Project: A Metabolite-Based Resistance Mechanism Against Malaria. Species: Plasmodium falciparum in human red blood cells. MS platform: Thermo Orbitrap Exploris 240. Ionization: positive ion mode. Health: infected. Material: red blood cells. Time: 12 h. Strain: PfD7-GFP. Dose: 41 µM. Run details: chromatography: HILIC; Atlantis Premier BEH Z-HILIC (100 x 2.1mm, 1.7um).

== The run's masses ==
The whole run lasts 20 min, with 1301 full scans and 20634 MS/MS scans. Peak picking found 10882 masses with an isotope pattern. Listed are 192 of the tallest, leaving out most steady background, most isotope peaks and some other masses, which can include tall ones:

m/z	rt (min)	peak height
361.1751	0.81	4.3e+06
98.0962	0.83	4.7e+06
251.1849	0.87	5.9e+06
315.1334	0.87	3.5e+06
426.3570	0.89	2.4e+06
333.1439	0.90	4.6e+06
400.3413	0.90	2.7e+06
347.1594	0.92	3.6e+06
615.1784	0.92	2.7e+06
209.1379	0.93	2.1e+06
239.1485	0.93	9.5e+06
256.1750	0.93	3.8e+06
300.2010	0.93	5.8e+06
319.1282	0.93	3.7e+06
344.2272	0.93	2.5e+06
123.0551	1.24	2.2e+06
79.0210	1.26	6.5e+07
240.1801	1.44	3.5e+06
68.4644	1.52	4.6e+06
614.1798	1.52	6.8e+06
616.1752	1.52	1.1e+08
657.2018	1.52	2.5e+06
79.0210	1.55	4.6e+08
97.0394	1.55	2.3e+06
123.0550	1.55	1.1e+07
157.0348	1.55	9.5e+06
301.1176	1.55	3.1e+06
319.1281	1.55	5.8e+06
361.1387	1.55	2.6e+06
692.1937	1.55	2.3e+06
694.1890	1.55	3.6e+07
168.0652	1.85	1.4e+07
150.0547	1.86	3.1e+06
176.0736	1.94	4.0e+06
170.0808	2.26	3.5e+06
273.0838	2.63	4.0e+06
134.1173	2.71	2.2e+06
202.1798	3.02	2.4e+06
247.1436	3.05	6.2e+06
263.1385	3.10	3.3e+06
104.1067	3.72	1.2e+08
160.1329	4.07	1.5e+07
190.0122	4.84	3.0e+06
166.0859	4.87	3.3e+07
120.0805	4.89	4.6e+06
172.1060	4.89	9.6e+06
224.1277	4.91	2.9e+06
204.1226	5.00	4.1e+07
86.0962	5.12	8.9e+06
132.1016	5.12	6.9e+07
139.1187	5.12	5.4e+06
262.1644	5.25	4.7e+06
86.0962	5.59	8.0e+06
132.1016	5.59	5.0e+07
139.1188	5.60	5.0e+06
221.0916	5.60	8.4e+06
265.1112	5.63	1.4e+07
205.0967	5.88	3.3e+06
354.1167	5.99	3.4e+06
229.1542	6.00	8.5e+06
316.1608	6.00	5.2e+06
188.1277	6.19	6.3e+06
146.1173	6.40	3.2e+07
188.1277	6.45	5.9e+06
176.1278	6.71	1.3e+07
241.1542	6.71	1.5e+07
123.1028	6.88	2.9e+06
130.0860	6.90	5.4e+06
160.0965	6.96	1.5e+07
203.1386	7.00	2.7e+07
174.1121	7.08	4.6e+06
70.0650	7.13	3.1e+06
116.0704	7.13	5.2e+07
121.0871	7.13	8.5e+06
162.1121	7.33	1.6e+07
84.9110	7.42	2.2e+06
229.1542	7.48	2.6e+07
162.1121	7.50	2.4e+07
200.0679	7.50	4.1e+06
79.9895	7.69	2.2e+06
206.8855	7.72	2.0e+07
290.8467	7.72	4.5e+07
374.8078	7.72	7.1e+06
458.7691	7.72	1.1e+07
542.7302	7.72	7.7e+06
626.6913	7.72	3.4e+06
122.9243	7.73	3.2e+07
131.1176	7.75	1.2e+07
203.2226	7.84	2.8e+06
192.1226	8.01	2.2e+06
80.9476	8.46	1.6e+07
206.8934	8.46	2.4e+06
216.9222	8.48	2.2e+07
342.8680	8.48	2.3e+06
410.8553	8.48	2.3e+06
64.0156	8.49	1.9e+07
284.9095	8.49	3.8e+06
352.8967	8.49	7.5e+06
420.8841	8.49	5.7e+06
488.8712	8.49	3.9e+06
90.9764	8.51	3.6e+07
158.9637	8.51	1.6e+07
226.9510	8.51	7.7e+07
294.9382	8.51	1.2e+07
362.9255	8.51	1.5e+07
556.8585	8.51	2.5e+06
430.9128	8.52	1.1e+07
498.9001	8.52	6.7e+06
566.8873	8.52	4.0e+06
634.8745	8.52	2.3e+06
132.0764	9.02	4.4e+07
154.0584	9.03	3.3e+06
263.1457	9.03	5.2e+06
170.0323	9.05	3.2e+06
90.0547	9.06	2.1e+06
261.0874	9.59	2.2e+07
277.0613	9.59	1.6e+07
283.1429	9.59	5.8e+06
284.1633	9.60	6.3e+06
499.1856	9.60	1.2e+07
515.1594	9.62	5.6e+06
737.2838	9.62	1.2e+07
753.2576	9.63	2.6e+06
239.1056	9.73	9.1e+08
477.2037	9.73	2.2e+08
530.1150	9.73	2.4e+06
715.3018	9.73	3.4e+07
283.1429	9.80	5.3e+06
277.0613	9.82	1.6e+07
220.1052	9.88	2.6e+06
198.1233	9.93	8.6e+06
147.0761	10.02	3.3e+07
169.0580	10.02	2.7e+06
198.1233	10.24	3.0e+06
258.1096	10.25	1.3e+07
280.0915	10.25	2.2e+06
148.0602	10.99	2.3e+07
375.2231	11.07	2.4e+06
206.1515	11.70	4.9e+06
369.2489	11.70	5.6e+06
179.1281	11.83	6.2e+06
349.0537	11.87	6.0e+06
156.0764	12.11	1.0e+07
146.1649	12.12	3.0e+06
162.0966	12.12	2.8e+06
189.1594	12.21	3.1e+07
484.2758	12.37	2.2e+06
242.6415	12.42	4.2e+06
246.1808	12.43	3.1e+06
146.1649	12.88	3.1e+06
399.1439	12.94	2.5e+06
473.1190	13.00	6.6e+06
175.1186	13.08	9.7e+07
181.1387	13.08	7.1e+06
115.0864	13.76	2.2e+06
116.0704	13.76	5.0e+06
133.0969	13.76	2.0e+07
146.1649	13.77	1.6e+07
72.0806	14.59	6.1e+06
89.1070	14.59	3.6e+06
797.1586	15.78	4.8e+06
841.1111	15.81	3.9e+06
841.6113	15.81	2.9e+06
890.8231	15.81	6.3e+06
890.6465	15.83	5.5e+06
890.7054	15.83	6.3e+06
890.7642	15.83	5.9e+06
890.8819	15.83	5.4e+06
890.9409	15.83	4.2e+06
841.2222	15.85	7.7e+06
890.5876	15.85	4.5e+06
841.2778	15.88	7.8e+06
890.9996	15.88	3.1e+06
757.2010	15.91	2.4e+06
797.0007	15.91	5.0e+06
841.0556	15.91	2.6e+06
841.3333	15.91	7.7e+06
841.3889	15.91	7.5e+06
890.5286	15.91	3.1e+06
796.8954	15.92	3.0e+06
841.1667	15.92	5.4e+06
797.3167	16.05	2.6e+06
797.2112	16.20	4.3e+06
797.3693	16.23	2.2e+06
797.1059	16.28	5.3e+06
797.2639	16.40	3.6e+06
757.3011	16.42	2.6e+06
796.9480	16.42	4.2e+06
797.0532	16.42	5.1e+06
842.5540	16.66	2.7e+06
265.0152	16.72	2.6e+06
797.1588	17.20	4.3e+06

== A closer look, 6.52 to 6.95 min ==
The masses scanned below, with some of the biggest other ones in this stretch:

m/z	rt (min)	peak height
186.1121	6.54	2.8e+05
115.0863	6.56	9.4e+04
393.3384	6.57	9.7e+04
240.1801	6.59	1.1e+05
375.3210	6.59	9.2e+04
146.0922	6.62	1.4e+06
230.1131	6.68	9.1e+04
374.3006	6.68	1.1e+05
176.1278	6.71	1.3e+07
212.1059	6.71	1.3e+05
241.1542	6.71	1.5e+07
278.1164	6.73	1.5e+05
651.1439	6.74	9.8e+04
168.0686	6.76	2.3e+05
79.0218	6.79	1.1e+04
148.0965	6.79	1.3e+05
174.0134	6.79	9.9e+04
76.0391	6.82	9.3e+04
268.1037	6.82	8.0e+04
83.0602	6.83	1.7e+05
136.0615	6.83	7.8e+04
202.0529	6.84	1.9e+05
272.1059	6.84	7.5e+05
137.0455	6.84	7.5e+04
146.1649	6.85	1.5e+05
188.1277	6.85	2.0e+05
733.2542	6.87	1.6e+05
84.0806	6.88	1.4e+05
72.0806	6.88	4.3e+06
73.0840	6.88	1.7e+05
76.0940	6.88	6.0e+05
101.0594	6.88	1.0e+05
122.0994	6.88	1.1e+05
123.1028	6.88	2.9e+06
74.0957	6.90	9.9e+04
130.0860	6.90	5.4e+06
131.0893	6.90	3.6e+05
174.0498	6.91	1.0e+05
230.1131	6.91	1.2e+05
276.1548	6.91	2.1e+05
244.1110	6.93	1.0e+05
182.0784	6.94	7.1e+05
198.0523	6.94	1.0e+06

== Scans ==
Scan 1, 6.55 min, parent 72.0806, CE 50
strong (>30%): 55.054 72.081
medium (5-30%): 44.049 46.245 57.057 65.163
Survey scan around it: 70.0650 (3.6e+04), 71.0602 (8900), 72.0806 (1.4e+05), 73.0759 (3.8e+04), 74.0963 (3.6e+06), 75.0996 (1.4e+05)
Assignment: Ion C4H10N+, likely [M+H]+ of C4H9N; structure open. (p = 0.90).
Peaks:
- 72.081: precursor
- 55.054: C4H7+ loss of NH3
- 44.049: C2H6N+ loss of C2H4
Candidates, with the chance of each:
- 0.21 Pyrrolidine, C1CCNC1 as [M+H]+
- 0.05 1-amino-2-methylpropan-2-ol, CC(C)(O)CN as [M+H-H2O]+
- 0.74 none of these

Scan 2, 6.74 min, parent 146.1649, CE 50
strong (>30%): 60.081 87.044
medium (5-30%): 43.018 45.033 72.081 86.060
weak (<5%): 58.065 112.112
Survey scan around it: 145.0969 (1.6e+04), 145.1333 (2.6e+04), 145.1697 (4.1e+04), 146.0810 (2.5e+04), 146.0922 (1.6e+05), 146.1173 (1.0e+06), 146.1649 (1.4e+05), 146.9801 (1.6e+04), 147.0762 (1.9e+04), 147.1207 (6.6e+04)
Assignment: Ion formula C7H20N3+; adduct and structure open. The spectrum may be mixed.

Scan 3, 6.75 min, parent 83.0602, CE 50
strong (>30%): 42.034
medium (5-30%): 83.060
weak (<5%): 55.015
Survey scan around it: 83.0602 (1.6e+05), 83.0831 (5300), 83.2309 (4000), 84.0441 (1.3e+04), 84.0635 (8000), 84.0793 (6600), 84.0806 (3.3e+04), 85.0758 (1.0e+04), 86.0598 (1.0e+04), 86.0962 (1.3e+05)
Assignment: Ion formula C4H7N2+; adduct and structure open. This scan alone may not settle the call. (p = 0.98).
Peaks:
- 83.060: precursor
- 42.034: C2H4N+ loss of C2H3N

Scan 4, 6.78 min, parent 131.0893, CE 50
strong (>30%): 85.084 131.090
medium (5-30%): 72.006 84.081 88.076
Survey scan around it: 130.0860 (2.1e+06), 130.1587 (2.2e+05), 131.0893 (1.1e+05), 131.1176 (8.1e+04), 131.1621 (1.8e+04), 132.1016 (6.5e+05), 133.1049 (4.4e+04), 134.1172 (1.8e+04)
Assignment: Ion formula C6H12NO2+; adduct and structure open. The selected precursor is its M+1 isotope peak.

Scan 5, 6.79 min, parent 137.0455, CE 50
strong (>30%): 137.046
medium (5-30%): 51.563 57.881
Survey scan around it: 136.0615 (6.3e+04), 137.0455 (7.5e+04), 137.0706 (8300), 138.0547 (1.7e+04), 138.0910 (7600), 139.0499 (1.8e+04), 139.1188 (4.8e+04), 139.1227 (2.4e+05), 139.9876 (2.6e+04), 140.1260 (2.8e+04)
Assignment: Tentative composition C5H5N4O+. This scan alone may not settle the call.

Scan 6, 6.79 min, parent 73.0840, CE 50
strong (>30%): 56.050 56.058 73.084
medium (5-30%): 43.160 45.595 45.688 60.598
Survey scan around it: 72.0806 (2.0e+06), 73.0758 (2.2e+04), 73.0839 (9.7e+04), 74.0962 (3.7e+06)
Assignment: Ion formula C4H10N+; adduct and structure open. The selected precursor is its M+1 isotope peak.

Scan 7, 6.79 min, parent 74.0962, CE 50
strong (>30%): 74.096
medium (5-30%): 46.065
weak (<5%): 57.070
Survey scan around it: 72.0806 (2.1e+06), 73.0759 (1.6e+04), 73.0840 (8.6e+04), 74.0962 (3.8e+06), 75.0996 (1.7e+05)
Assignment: Ion formula C4H12N+; adduct and structure open. (p = 1.00). Class: Organonitrogen compounds.
Peaks:
- 74.096: precursor
- 57.070: C4H9+ loss of NH3
- 46.065: C2H8N+ loss of C2H4

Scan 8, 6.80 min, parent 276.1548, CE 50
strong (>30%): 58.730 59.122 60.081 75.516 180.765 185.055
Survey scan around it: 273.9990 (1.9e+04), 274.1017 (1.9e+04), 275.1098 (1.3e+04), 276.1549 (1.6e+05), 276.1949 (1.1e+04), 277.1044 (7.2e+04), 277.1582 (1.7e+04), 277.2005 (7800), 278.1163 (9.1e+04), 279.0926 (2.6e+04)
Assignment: Ion C11H22N3O5+, likely [M+H]+ of C11H21N3O5; structure open. Much of the strong signal is not assigned to this ion.

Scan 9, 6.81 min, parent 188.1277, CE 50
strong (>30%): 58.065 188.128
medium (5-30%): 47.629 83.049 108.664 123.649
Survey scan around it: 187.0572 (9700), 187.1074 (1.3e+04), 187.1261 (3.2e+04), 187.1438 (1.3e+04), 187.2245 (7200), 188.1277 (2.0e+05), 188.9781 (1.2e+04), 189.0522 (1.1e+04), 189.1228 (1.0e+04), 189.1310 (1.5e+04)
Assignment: Ion C9H18NO3+, likely [M+H]+ of C9H17NO3; structure open.

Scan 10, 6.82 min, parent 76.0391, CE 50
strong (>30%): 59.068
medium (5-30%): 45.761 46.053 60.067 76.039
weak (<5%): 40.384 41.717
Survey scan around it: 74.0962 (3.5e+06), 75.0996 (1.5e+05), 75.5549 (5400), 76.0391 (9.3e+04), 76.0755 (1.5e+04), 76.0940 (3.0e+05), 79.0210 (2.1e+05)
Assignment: Tentative composition C2H6NO2+. The spectrum may be mixed.

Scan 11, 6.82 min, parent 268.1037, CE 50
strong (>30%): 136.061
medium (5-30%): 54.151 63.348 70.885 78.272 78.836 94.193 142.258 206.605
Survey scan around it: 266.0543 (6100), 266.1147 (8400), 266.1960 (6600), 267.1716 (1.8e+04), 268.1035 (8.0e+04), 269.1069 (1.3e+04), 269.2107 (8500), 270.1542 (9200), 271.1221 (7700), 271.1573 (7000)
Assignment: Ion formula C10H14N5O4+; adduct and structure open. This scan alone may not settle the call. Much of the strong signal is not assigned to this ion.

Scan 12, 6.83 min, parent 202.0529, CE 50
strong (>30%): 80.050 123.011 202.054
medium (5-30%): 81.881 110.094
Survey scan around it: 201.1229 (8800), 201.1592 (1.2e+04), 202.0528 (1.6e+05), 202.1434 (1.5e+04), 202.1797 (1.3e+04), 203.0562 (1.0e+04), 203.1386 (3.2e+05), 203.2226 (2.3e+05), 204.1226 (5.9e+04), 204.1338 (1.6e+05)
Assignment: Ion C8H12NO3S+, likely [M+H]+ of C8H11NO3S; structure open. (p = 0.72).
Peaks:
- 202.054: precursor
- 123.011: C3H7O3S+ loss of C5H5N
- 80.050: C5H6N+
Candidates for C8H11NO3S [M+H]+, with the chance of each:
- 0.16 3-pyridin-1-ium-1-ylpropane-1-sulfonic acid, O=S(=O)([O-])CCC[n+]1ccccc1
- 0.84 none of these

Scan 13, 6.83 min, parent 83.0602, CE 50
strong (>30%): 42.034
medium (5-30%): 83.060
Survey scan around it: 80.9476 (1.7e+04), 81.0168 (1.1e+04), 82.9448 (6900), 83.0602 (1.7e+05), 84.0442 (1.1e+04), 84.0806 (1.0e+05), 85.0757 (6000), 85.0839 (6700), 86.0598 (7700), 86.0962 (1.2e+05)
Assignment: Ion formula C4H7N2+; adduct and structure open. This scan alone may not settle the call. (p = 0.98).
Peaks:
- 83.060: precursor
- 42.034: C2H4N+ loss of C2H3N

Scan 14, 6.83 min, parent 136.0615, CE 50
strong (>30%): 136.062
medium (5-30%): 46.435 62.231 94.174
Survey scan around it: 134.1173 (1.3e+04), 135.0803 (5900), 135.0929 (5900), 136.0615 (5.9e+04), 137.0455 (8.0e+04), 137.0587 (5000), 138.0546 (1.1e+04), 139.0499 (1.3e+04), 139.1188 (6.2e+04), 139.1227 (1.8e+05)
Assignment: Tentative composition C5H6N5+. This scan alone may not settle the call.

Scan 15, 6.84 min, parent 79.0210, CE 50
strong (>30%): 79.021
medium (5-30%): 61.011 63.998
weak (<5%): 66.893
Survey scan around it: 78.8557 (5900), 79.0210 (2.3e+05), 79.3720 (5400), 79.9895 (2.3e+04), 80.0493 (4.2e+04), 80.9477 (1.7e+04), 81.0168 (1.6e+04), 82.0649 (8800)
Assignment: [M+H]+ of C2H6OS; a weak lead is Dimethyl sulfoxide, C[S+](C)[O-] or something close to it. (p = 0.53).
Peaks:
- 79.021: precursor
- 61.011: C2H5S+ loss of H2O
Candidates for C2H6OS [M+H]+, with the chance of each:
- 0.43 Dimethyl sulfoxide, C[S+](C)[O-]
- 0.10 1-sulfanylethanol, CC(O)S
- 0.08 2-Mercaptoethanol, OCCS
- 0.39 none of these

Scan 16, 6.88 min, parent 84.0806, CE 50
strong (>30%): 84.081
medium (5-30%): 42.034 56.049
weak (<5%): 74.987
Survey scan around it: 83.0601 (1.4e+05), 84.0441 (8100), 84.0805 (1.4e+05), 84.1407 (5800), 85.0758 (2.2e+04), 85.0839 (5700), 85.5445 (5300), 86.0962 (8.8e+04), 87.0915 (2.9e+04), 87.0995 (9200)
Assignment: Ion C5H10N+, likely [M+H]+ of C5H9N; structure open. (p = 0.83).
Peaks:
- 84.081: precursor
- 56.049: C3H6N+ loss of C2H4
- 42.034: C2H4N+ loss of C3H6
Candidates for C5H9N [M+H]+, with the chance of each:
- 0.18 Pentanenitrile, CCCCC#N
- 0.03 2-Methylbutyronitrile, CCC(C)C#N
- 0.79 none of these

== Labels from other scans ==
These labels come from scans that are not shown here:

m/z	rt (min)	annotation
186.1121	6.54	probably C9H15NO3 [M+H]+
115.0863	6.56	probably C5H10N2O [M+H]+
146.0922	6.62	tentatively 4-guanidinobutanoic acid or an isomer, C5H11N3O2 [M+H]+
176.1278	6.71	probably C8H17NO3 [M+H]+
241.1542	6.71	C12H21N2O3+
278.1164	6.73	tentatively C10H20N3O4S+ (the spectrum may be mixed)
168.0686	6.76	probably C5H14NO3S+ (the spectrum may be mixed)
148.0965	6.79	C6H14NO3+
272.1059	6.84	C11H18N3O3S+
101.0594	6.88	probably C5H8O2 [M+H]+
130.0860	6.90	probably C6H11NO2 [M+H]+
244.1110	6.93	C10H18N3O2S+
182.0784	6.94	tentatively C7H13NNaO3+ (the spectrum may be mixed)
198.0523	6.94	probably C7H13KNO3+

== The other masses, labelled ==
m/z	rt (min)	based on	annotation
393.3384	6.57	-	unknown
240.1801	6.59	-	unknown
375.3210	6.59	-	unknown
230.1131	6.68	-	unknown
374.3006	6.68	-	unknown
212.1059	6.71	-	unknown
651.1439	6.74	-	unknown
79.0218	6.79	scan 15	tentatively Dimethyl sulfoxide or an isomer, C2H6OS [M+H]+, usually a lab contaminant
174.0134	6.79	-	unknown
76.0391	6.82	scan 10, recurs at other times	tentatively C2H6NO2+ (the spectrum may be mixed) (perhaps background, or a peak's tail)
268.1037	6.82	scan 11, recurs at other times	probably C10H14N5O4+ (the spectrum may be mixed) (perhaps background, or a peak's tail)
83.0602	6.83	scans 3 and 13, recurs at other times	probably C4H7N2+ (perhaps background, or a peak's tail)
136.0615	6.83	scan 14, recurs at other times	tentatively C5H6N5+ (perhaps background, or a peak's tail)
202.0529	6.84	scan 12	probably C8H11NO3S [M+H]+
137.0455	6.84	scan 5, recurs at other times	tentatively C5H5N4O+ (perhaps background, or a peak's tail)
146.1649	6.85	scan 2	probably C7H20N3+ (the spectrum may be mixed)
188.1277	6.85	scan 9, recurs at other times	probably C9H17NO3 [M+H]+ (perhaps background, or a peak's tail)
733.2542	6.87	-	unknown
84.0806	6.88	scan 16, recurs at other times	probably C5H9N [M+H]+ (perhaps background, or a peak's tail)
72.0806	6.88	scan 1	probably C4H9N [M+H]+
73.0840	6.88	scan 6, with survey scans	probably an isotope peak of 72.0806
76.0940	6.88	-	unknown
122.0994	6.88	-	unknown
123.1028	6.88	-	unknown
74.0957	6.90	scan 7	C4H12N+
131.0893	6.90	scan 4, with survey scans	probably an isotope peak of 130.0860
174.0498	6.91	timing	probably [M+2Na-H]+ of the molecule that gives 130.0860 (C6H11NO2)
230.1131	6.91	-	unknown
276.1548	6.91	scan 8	probably C11H21N3O5 [M+H]+ (the spectrum may be mixed)

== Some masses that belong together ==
- At 6.90 min, 2 masses probably come from one molecule, C6H11NO2: 130.0860 [M+H]+ and 174.0498 [M+2Na-H]+.